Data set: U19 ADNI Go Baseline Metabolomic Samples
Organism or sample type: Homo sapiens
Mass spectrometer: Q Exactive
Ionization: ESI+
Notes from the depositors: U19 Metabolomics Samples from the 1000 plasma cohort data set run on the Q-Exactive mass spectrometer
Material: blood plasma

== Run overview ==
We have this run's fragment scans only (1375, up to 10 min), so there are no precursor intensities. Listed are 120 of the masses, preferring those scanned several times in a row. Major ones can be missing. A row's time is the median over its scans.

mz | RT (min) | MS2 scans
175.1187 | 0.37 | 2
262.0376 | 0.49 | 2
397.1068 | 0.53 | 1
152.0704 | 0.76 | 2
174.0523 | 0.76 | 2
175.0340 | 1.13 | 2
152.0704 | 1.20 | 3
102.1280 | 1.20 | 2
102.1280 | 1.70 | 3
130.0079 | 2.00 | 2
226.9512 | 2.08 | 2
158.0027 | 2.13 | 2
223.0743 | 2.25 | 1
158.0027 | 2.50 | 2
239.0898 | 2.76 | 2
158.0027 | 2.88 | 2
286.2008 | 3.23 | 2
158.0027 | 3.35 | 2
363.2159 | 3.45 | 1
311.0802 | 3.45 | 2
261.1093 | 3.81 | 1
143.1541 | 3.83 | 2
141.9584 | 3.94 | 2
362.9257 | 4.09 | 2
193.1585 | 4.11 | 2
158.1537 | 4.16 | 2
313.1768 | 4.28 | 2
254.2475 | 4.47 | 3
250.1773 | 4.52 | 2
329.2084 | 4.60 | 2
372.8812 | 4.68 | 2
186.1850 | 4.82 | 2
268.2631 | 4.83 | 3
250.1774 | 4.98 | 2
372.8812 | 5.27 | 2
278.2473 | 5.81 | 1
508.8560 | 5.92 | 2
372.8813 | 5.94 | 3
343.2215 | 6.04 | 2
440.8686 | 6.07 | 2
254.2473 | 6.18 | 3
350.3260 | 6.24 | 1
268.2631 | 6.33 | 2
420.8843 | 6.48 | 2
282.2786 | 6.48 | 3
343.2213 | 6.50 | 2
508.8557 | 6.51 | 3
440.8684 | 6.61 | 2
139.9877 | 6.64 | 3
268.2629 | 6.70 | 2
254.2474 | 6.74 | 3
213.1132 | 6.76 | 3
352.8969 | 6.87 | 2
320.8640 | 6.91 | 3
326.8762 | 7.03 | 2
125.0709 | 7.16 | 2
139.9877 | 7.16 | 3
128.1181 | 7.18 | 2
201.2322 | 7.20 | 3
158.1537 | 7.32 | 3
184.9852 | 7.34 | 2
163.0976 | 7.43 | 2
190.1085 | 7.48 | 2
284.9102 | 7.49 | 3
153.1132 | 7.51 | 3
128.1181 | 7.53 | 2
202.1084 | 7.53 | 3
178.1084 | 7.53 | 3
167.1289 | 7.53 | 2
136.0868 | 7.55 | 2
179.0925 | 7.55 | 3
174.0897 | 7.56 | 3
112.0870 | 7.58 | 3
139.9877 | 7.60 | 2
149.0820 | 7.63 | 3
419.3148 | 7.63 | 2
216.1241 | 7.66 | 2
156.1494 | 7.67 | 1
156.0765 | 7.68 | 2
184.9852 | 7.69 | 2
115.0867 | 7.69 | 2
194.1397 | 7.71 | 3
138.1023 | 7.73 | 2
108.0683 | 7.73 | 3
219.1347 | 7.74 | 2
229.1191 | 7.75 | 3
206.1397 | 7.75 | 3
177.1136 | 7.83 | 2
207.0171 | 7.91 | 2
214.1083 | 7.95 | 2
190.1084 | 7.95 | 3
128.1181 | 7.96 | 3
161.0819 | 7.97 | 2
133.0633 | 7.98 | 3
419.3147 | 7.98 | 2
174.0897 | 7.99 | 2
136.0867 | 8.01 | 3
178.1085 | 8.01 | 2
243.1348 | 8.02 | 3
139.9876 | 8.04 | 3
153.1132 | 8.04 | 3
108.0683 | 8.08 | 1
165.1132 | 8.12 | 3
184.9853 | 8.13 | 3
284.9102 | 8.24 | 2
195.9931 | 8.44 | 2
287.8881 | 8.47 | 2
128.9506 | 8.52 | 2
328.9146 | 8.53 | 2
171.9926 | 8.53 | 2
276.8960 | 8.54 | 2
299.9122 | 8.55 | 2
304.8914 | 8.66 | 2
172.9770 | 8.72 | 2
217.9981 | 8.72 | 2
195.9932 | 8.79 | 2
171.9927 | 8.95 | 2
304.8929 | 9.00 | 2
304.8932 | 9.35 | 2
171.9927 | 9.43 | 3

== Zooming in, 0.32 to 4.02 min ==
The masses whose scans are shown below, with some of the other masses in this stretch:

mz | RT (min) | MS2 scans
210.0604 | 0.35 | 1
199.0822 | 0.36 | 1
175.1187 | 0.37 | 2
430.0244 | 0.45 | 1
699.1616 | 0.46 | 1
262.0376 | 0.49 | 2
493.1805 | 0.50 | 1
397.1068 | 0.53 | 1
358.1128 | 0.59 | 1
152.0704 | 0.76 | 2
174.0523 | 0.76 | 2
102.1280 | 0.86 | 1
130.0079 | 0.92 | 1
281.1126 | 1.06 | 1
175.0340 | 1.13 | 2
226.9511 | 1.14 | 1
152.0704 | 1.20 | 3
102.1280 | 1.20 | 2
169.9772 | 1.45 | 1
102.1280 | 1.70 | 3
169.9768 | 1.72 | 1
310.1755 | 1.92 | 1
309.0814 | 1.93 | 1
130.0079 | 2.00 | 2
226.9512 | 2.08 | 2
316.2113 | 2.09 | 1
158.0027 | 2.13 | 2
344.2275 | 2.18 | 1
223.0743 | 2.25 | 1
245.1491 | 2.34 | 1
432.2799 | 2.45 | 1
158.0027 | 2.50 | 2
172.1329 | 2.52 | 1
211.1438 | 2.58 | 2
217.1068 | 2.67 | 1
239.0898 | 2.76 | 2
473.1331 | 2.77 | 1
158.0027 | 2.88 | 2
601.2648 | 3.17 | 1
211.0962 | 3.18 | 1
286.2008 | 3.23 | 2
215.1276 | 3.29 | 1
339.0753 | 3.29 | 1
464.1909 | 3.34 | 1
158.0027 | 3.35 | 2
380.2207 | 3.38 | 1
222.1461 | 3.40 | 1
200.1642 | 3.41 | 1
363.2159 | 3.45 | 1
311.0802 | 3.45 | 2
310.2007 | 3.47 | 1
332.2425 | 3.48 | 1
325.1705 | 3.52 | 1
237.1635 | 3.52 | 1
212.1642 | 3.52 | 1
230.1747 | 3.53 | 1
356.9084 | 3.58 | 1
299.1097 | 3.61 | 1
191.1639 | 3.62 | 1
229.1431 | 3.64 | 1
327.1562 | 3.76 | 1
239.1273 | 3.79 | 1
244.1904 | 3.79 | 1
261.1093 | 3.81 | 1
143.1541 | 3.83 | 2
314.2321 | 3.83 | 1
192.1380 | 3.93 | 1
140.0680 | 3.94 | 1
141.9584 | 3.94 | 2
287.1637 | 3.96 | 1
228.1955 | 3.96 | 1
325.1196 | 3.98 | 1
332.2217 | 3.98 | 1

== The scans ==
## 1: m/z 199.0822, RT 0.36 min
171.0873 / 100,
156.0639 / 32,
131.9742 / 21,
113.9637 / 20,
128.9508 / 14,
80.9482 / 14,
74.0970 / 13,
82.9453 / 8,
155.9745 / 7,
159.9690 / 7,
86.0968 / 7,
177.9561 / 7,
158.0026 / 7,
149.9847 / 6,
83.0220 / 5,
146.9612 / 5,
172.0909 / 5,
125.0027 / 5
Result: Likely formula C7H10N4O3 ([M+H]+, ion C7H11N4O3+). Confidence 0.98.
Peak assignments:
- 156.0639: C5H8N4O2+•
- 171.0873: C6H11N4O2+ loss of CO
Structure candidates for C7H10N4O3 [M+H]+, most likely first:
- 6-Amino-5-(N-methylformylamino)-1-methyluracil, CN(C=O)c1c(N)n(C)c(=O)[nH]c1=O, p=11%
- something else, p=89%

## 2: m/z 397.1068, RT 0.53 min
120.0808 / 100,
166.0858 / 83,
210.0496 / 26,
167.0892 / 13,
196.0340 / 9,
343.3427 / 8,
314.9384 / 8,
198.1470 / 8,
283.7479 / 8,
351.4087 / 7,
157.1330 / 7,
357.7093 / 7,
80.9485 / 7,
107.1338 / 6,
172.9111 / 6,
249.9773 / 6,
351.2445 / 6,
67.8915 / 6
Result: Fragments with one fitting formula: 120.0808 C8H10N+. Commonly read as 120.0808 (phenylalanine immonium), though other structures fit. Candidate ion formulas, none certain: C17H21N2O7S+ 0.09.

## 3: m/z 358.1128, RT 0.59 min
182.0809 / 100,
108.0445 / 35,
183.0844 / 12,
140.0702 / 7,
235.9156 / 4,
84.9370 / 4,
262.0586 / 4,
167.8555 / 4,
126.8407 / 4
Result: Tentatively COc1cc(NC(C)=O)ccc1OC1OC(C(=O)O)C(O)C(O)C1O or a related isomer (C15H19NO9, [M+H]+). Confidence 0.67. Likely class: Organooxygen compounds.
Peak assignments:
- 108.0445: C6H6NO+
- 140.0702: C7H10NO2+
- 182.0809: C9H12NO3+

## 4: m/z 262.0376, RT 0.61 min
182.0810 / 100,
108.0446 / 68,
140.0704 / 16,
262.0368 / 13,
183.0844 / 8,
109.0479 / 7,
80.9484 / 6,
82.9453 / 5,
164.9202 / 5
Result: Likely formula C9H11NO6S ([M+H]+, ion C9H12NO6S+). Confidence 0.99. Likely class: Organic sulfuric acids and derivatives.
Peak assignments:
- 108.0446: C6H6NO+
- 140.0704: C7H10NO2+
- 182.0810: C9H12NO3+ loss of SO3
- 262.0368: precursor
Structure candidates for C9H11NO6S [M+H]+, most likely first:
- (4-acetamido-2-methoxyphenyl) hydrogen sulfate, COc1cc(NC(C)=O)ccc1OS(=O)(=O)O, p=28%
- COc1ccc(NC(C)=O)cc1OS(=O)(=O)O (in silico), p=15%
- something else, p=57%

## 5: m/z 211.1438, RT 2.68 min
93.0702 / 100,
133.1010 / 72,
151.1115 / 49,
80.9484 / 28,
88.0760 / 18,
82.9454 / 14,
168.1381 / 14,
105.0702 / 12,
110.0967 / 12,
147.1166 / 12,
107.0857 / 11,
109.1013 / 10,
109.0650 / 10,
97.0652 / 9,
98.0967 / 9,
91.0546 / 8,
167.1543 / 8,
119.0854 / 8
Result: The ion is C11H19N2O2+. Confidence 0.99.
Peak assignments:
- 88.0760: C4H10NO+
- 91.0546: C7H7+
- 93.0702: C7H9+
- 97.0652: C6H9O+
- 98.0967: C6H12N+
- 105.0702: C8H9+
- 107.0857: C8H11+
- 109.0650: C7H9O+
- 109.1013: C8H13+
- 110.0967: C7H12N+
- 119.0854: C9H11+ loss of C2H8N2O2
- 133.1010: C10H13+ loss of CH6N2O2
- 151.1115: C10H15O+ loss of CH4N2O
- 167.1543: C10H19N2+ loss of CO2
- 168.1381: C10H18NO+ loss of HNCO

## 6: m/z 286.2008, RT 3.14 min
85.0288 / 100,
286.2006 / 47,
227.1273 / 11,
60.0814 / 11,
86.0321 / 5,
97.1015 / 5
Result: The ion is C15H28NO4+. Confidence 1.00. Likely class: Fatty Acyls.
Peak assignments:
- 60.0814: C3H10N+
- 85.0288: C4H5O2+
- 97.1015: C7H13+
- 227.1273: C12H19O4+ loss of C3H9N
- 286.2006: precursor

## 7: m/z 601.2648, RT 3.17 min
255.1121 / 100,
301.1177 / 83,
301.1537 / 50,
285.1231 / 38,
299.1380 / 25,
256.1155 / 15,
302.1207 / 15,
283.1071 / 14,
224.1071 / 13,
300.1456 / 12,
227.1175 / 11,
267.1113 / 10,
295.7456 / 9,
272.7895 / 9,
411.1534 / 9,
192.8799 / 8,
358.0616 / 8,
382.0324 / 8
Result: Likely formula C33H36N4O7 ([M+H]+, ion C33H37N4O7+). Confidence 0.95. Likely class: Tetrapyrroles and derivatives.
Peak assignments:
- 224.1071: C15H14NO+
- 227.1175: C14H15N2O+
- 255.1121: C15H15N2O2+
- 283.1071: C16H15N2O3+
- 285.1231: C16H17N2O3+
- 301.1177: C16H17N2O4+
- 301.1537: C17H21N2O3+

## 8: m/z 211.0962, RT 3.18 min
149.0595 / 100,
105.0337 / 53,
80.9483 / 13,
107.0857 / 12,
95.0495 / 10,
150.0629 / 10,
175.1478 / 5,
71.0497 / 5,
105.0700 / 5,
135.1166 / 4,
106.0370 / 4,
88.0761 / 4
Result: Likely formula C11H14O4 ([M+H]+, ion C11H15O4+). Confidence 0.95. Likely class: Benzene and substituted derivatives.
Peak assignments:
- 71.0497: C4H7O+
- 95.0495: C6H7O+
- 105.0337: C7H5O+
- 105.0700: C8H9+
- 107.0857: C8H11+
- 149.0595: C9H9O2+ loss of C2H6O2
Structure candidates for C11H14O4 [M+H]+, most likely first:
- 2-(2-Hydroxyethoxy)ethyl benzoate, O=C(OCCOCCO)c1ccccc1, p=37%
- something else, p=63%

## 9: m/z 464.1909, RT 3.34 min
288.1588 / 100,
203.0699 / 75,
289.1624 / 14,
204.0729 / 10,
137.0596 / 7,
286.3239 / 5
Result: Likely formula C23H29NO9 ([M+H]+, ion C23H30NO9+). Confidence 0.96. Likely class: Organooxygen compounds.
Peak assignments:
- 137.0596: C8H9O2+
- 203.0699: C12H11O3+
- 288.1588: C17H22NO3+
Structure candidates for C23H29NO9 [M+H]+, most likely first:
- COc1cc(C=CC=CC(=O)N2CCCCC2)ccc1OC1OC(C(=O)O)C(O)C(O)C1O (in silico), p=20%
- something else, p=80%

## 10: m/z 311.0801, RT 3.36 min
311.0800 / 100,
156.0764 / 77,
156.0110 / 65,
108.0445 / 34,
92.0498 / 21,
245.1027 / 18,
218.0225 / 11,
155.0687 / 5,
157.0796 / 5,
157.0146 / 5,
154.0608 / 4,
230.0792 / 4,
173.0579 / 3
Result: [M+H]+ of Sulfadimethoxine (C12H14N4O4S); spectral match. COc1cc(NS(=O)(=O)c2ccc(N)cc2)nc(OC)n1 Could also be Sulfadoxine (COc1ncnc(NS(=O)(=O)c2ccc(N)cc2)c1OC). (Benzene and substituted derivatives).
Peak assignments:
- 92.0498: C6H6N+
- 108.0445: C6H6NO+
- 154.0608: C6H8N3O2+
- 156.0110: C6H6NO2S+
- 156.0764: C6H10N3O2+
- 218.0225: C6H8N3O4S+ loss of C6H7N
- 245.1027: C12H13N4O2+ loss of H2O2S
- 311.0800: precursor

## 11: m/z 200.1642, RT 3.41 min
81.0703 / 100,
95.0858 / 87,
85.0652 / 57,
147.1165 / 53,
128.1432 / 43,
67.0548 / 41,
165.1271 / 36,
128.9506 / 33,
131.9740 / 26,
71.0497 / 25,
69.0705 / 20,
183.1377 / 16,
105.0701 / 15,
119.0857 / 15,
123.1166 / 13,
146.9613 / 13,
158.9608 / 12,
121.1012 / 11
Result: The ion is C11H22NO2+. Confidence 0.96.
Peak assignments:
- 67.0548: C5H7+
- 69.0705: C5H9+
- 71.0497: C4H7O+
- 81.0703: C6H9+
- 85.0652: C5H9O+
- 95.0858: C7H11+
- 105.0701: C8H9+
- 119.0857: C9H11+
- 121.1012: C9H13+
- 123.1166: C9H15+ loss of C2H7NO2
- 147.1165: C11H15+ loss of 2 H2O + NH3
- 165.1271: C11H17O+ loss of H2O + NH3
- 183.1377: C11H19O2+ loss of NH3

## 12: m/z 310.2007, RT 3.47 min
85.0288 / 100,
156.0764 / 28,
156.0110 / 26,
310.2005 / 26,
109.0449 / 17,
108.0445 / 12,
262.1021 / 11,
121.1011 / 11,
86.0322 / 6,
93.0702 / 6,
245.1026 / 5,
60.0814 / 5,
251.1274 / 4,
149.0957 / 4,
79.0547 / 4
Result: CAR 10:3, C17H27NO4, [M+H]+; acylcarnitine by its class-specific fragments.
Peak assignments:
- 60.0814: C3H10N+
- 79.0547: C6H7+
- 85.0288: C4H5O2+
- 93.0702: C7H9+
- 108.0445: C6H6NO+
- 121.1011: C9H13+
- 149.0957: C10H13O+
- 251.1274: C14H19O4+ loss of C3H9N
- 310.2005: precursor

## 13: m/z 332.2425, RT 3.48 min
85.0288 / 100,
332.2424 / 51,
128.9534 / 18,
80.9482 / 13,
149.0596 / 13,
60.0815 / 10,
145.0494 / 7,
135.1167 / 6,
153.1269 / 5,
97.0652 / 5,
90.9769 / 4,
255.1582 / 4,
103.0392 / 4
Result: Level 3: CAR 10:0;O | C17H33NO5 | [M+H]+.
Peak assignments:
- 60.0815: C3H10N+
- 85.0288: C4H5O2+
- 97.0652: C6H9O+
- 103.0392: C4H7O3+
- 135.1167: C10H15+
- 145.0494: C6H9O4+
- 149.0596: C9H9O2+
- 153.1269: C10H17O+
- 255.1582: C14H23O4+
- 332.2424: precursor

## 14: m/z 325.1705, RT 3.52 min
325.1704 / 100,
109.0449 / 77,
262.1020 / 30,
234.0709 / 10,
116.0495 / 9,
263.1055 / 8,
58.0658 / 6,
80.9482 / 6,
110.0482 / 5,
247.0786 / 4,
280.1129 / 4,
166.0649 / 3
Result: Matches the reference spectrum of Citalopram. Formula C20H21FN2O, ion [M+H]+, structure CN(C)CCCC1(c2ccc(F)cc2)OCc2cc(C#N)ccc21. Class: Benzenoids > Benzene and substituted derivatives.
Peak assignments:
- 58.0658: C3H8N+ dimethyliminium
- 109.0449: C7H6F+ fluorobenzyl
- 116.0495: C8H6N+
- 166.0649: C12H8N+
- 262.1020: C18H13FN+
- 280.1129: C18H15FNO+ loss of C2H7N
- 325.1704: precursor

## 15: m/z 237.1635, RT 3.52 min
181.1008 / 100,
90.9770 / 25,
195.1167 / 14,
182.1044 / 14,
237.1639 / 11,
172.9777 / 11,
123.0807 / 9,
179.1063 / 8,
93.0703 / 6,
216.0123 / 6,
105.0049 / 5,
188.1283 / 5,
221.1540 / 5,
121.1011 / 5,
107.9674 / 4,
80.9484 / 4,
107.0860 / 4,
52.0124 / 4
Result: Best ion formula, uncertain: C18H21+. This spectrum alone may not be enough to confirm it. Confidence 0.74.
Peak assignments:
- 93.0703: C7H9+
- 107.0860: C8H11+
- 121.1011: C9H13+
- 181.1008: C14H13+ loss of C4H8
- 195.1167: C15H15+ loss of C3H6
- 237.1639: precursor

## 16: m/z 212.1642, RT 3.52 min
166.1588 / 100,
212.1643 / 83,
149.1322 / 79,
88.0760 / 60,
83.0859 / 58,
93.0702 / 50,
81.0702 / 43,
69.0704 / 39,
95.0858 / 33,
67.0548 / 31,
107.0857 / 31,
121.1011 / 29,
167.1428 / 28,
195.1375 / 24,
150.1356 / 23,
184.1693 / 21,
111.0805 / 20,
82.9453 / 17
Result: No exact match. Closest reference: Dodecanedioic acid, O=C(O)CCCCCCCCCCC(=O)O ([M+H-H2O]+ 213.1485), shifted by -0.9840 (+HN -O). Ion formula C12H22NO2+. Treat the relationship as a lead only.
Peak assignments:
- 67.0548: C5H7+
- 69.0704: C5H9+
- 81.0702: C6H9+
- 83.0859: C6H11+
- 88.0760: C4H10NO+
- 93.0702: C7H9+
- 95.0858: C7H11+
- 107.0857: C8H11+
- 111.0805: C7H11O+
- 121.1011: C9H13+ loss of C3H9NO2
- 149.1322: C11H17+ loss of CH5NO2
- 166.1588: C11H20N+ loss of CH2O2
- 167.1428: C11H19O+ loss of CH3NO
- 212.1643: precursor

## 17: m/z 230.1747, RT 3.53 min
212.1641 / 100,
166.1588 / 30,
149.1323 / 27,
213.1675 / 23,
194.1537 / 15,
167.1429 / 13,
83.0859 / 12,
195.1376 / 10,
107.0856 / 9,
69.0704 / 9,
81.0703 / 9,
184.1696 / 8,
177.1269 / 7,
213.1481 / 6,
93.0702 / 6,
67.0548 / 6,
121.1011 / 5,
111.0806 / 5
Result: Likely formula C12H23NO3 ([M+H]+, ion C12H24NO3+). Confidence 0.96. Likely class: Fatty Acyls.
Peak assignments:
- 67.0548: C5H7+
- 69.0704: C5H9+
- 81.0703: C6H9+
- 83.0859: C6H11+
- 93.0702: C7H9+
- 107.0856: C8H11+
- 111.0806: C7H11O+
- 121.1011: C9H13+
- 149.1323: C11H17+
- 166.1588: C11H20N+ loss of CH2O2 + H2O
- 167.1429: C11H19O+ loss of CH5NO2
- 177.1269: C12H17O+ loss of 2 H2O + NH3
- 184.1696: C11H22NO+ loss of CH2O2
- 194.1537: C12H20NO+ loss of 2 H2O
- 195.1376: C12H19O2+ loss of H2O + NH3
- 212.1641: C12H22NO2+ loss of H2O
- 213.1481: C12H21O3+ loss of NH3
Structure candidates for C12H23NO3 [M+H]+, most likely first:
- 12-amino-12-oxododecanoic acid, NC(=O)CCCCCCCCCCC(=O)O (in silico), p=21%
- something else, p=79%

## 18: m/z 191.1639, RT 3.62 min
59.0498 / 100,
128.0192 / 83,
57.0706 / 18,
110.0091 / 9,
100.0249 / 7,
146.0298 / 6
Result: Likely formula C10H22O3 ([M+H]+, ion C10H23O3+). Confidence 0.92. Likely class: Organooxygen compounds.
Peak assignments:
- 57.0706: C4H9+
- 59.0498: C3H7O+
Structure candidates for C10H22O3 [M+H]+, most likely first:
- 1-(1-butoxypropan-2-yloxy)propan-2-ol, CCCCOCC(C)OCC(C)O, p=27%
- 2-(2-butoxypropoxy)propan-1-ol, CCCCOC(C)COC(C)CO, p=5%
- 3-(3-butoxypropoxy)propan-1-ol, CCCCOCCCOCCCO (in silico), p=3%
- 1-(2-butoxypropoxy)propan-2-ol, CCCCOC(C)COCC(C)O, p=3%
- something else, p=62%

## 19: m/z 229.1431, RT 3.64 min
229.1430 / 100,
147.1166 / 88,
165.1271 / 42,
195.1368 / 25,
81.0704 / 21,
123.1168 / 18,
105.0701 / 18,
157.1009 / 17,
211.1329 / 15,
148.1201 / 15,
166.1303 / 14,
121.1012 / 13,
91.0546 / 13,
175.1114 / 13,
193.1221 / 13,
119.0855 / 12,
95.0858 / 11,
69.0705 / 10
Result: C12H20O4, [M+H]+: FA 12:2;O2 or an isomer (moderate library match). (fatty acid).
Peak assignments:
- 69.0705: C5H9+
- 81.0704: C6H9+
- 91.0546: C7H7+
- 95.0858: C7H11+
- 105.0701: C8H9+
- 119.0855: C9H11+
- 121.1012: C9H13+
- 123.1168: C9H15+
- 147.1166: C11H15+
- 157.1009: C12H13+
- 165.1271: C11H17O+ loss of CH2O2 + H2O
- 175.1114: C12H15O+ loss of 3 H2O
- 193.1221: C12H17O2+ loss of 2 H2O
- 229.1430: precursor

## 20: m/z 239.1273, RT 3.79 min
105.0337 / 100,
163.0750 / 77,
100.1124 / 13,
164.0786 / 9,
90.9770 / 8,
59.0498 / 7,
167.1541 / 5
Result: Likely formula C13H18O4 ([M+H]+, ion C13H19O4+). Confidence 0.97. Likely class: Benzene and substituted derivatives.
Peak assignments:
- 59.0498: C3H7O+
- 105.0337: C7H5O+
- 163.0750: C10H11O2+ loss of C3H8O2
Structure candidates for C13H18O4 [M+H]+, most likely first:
- 1-(1-hydroxypropan-2-yloxy)propan-2-yl benzoate, CC(CO)OCC(C)OC(=O)c1ccccc1, p=5%
- 3-(3-hydroxypropoxy)propyl benzoate, O=C(OCCCOCCCO)c1ccccc1, p=4%
- 1-(2-hydroxypropoxy)propan-2-yl benzoate, CC(O)COCC(C)OC(=O)c1ccccc1, p=3%
- something else, p=88%

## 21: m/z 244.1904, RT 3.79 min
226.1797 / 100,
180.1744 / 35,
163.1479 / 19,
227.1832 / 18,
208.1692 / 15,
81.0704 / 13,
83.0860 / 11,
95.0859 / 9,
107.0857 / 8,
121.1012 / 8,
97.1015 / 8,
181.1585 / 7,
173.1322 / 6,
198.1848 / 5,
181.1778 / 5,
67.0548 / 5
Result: Likely formula C13H25NO3 ([M+H]+, ion C13H26NO3+). Confidence 0.98. Likely class: Fatty Acyls.
Peak assignments:
- 67.0548: C5H7+
- 81.0704: C6H9+
- 83.0860: C6H11+
- 95.0859: C7H11+
- 97.1015: C7H13+
- 107.0857: C8H11+
- 121.1012: C9H13+
- 163.1479: C12H19+
- 173.1322: C13H17+
- 180.1744: C12H22N+ loss of CH2O2 + H2O
- 181.1585: C12H21O+ loss of CH5NO2
- 198.1848: C12H24NO+ loss of CH2O2
- 208.1692: C13H22NO+ loss of 2 H2O
- 226.1797: C13H24NO2+ loss of H2O
Structure candidates for C13H25NO3 [M+H]+, most likely first:
- 13-amino-13-oxotridecanoic acid, NC(=O)CCCCCCCCCCCC(=O)O (in silico), p=21%
- something else, p=79%

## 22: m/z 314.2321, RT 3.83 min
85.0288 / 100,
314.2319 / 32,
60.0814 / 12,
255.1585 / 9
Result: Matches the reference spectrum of CAR 10:1: C17H32NO4, ion [M]+. (acylcarnitine).
Peak assignments:
- 60.0814: C3H10N+
- 85.0288: C4H5O2+
- 255.1585: C14H23O4+ loss of C3H9N
- 314.2319: precursor

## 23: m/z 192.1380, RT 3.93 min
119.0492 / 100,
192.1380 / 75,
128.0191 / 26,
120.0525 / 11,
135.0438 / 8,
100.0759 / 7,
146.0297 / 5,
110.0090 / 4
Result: The ion is C12H18NO+. Confidence 1.00. Likely class: Benzene and substituted derivatives.
Peak assignments:
- 100.0759: C5H10NO+ loss of C7H8
- 119.0492: C8H7O+ loss of C4H11N
- 192.1380: precursor

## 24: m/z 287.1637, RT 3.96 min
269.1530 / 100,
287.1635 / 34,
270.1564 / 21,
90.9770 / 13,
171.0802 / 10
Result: The ion is C18H23O3+. Confidence 0.97.
Peak assignments:
- 171.0802: C12H11O+
- 269.1530: C18H21O2+ loss of H2O
- 287.1635: precursor

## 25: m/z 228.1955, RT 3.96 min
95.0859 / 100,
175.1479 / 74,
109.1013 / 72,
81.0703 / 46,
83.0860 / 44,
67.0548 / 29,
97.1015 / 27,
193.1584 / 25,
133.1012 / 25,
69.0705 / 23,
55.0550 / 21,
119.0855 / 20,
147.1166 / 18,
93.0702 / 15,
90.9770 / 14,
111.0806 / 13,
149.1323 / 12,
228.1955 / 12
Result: The ion is C13H26NO2+. Confidence 1.00. Likely class: Fatty Acyls.
Peak assignments:
- 55.0550: C4H7+
- 67.0548: C5H7+
- 69.0705: C5H9+
- 81.0703: C6H9+
- 83.0860: C6H11+
- 93.0702: C7H9+
- 95.0859: C7H11+
- 97.1015: C7H13+
- 109.1013: C8H13+
- 111.0806: C7H11O+
- 119.0855: C9H11+
- 133.1012: C10H13+
- 147.1166: C11H15+
- 149.1323: C11H17+
- 175.1479: C13H19+ loss of 2 H2O + NH3
- 193.1584: C13H21O+ loss of H2O + NH3
- 228.1955: precursor

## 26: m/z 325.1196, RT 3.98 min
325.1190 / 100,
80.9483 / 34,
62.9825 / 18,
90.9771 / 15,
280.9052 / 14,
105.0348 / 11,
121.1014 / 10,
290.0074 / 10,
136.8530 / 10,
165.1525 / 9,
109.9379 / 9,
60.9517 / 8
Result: The ion is C18H22KO3+. Another ion of the same compound would help confirm this.

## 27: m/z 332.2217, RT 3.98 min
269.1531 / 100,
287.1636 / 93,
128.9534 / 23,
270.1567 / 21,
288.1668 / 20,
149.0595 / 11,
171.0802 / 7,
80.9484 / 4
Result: Best ion formula, uncertain: C20H30NO3+. Confidence 0.83.
Peak assignments:
- 149.0595: C9H9O2+
- 171.0802: C12H11O+
- 269.1531: C18H21O2+
- 287.1636: C18H23O3+ loss of C2H7N

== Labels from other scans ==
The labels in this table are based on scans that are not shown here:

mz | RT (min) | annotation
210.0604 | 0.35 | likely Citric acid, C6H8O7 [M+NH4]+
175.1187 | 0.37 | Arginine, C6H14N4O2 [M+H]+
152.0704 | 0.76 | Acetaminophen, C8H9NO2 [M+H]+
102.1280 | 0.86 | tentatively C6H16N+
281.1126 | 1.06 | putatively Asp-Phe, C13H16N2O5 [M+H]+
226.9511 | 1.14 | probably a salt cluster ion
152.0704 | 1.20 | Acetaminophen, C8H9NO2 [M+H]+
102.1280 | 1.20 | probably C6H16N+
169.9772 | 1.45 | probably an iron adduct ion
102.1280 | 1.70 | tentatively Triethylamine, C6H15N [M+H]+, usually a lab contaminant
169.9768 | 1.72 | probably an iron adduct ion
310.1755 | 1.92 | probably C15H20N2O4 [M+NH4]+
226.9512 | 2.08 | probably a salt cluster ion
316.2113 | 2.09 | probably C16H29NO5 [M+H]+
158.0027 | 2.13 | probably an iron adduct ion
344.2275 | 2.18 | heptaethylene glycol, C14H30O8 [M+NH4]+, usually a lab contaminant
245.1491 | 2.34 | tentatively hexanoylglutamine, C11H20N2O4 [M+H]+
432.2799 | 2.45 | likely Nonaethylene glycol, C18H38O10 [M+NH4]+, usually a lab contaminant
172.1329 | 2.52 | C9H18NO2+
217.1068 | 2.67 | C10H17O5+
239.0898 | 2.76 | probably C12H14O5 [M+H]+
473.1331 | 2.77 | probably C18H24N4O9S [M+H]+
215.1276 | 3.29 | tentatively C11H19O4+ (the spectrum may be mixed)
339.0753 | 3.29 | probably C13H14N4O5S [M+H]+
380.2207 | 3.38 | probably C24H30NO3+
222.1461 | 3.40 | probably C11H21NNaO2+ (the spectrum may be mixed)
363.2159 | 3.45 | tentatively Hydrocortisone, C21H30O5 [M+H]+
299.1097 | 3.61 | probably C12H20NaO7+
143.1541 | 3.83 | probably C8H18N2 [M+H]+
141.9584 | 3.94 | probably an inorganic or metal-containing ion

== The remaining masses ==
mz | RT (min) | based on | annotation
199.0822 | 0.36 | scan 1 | probably C7H10N4O3 [M+H]+
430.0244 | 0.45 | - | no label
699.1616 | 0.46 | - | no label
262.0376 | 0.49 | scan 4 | probably C9H11NO6S [M+H]+
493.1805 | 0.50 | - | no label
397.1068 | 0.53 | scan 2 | no label
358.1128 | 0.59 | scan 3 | tentatively COc1cc(NC(C)=O)ccc1OC1OC(C(=O)O)C(O)C(O)C1O or an isomer, C15H19NO9 [M+H]+
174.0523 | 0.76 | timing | probably [M+Na]+ of the molecule that gives 152.0704 (Acetaminophen)
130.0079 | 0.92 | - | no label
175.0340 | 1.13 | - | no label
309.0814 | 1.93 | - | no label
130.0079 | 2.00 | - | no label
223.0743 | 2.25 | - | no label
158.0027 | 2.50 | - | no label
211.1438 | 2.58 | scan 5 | C11H19N2O2+
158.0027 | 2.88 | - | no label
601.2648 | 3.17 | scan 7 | probably C33H36N4O7 [M+H]+
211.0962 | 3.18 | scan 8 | probably C11H14O4 [M+H]+
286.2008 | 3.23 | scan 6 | C15H28NO4+
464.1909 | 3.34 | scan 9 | probably C23H29NO9 [M+H]+
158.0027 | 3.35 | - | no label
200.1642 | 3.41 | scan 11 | C11H22NO2+
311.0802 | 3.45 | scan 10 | putatively Sulfadimethoxine or an isomer, C12H14N4O4S [M+H]+, often an added standard
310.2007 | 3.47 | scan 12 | CAR 10:3, C17H27NO4 [M+H]+
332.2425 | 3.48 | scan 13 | CAR 10:0;O, C17H33NO5 [M+H]+
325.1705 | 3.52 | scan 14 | putatively Citalopram, C20H21FN2O [M+H]+
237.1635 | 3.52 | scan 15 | tentatively C18H21+
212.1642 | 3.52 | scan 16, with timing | probably [M+H-H2O]+ of the molecule that gives 230.1747 (C12H23NO3)
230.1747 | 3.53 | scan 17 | probably C12H23NO3 [M+H]+
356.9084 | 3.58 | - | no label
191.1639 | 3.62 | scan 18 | probably C10H22O3 [M+H]+
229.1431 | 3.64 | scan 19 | tentatively FA 12:2;O2 or an isomer, C12H20O4 [M+H]+
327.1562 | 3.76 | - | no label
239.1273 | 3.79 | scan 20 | probably C13H18O4 [M+H]+
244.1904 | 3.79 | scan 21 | probably C13H25NO3 [M+H]+
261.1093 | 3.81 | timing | probably [M+Na]+ of the molecule that gives 239.1273 (C13H18O4)
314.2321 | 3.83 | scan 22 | putatively CAR 10:1, C17H32NO4 [M]+
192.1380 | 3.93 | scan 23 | C12H18NO+
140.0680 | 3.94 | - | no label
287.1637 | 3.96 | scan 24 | C18H23O3+
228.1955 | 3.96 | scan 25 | C13H26NO2+
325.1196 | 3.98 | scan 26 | probably C18H22KO3+
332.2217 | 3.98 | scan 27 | tentatively C20H30NO3+

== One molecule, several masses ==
- At 0.76 min, 2 masses probably come from one molecule, Acetaminophen (C8H9NO2): 152.0704 [M+H]+ and 174.0523 [M+Na]+.
- At 3.53 min, 2 masses probably come from one molecule, C12H23NO3: 230.1747 [M+H]+ and 212.1642 [M+H-H2O]+.
- At 3.79 min, 2 masses probably come from one molecule, C13H18O4: 239.1273 [M+H]+ and 261.1093 [M+Na]+.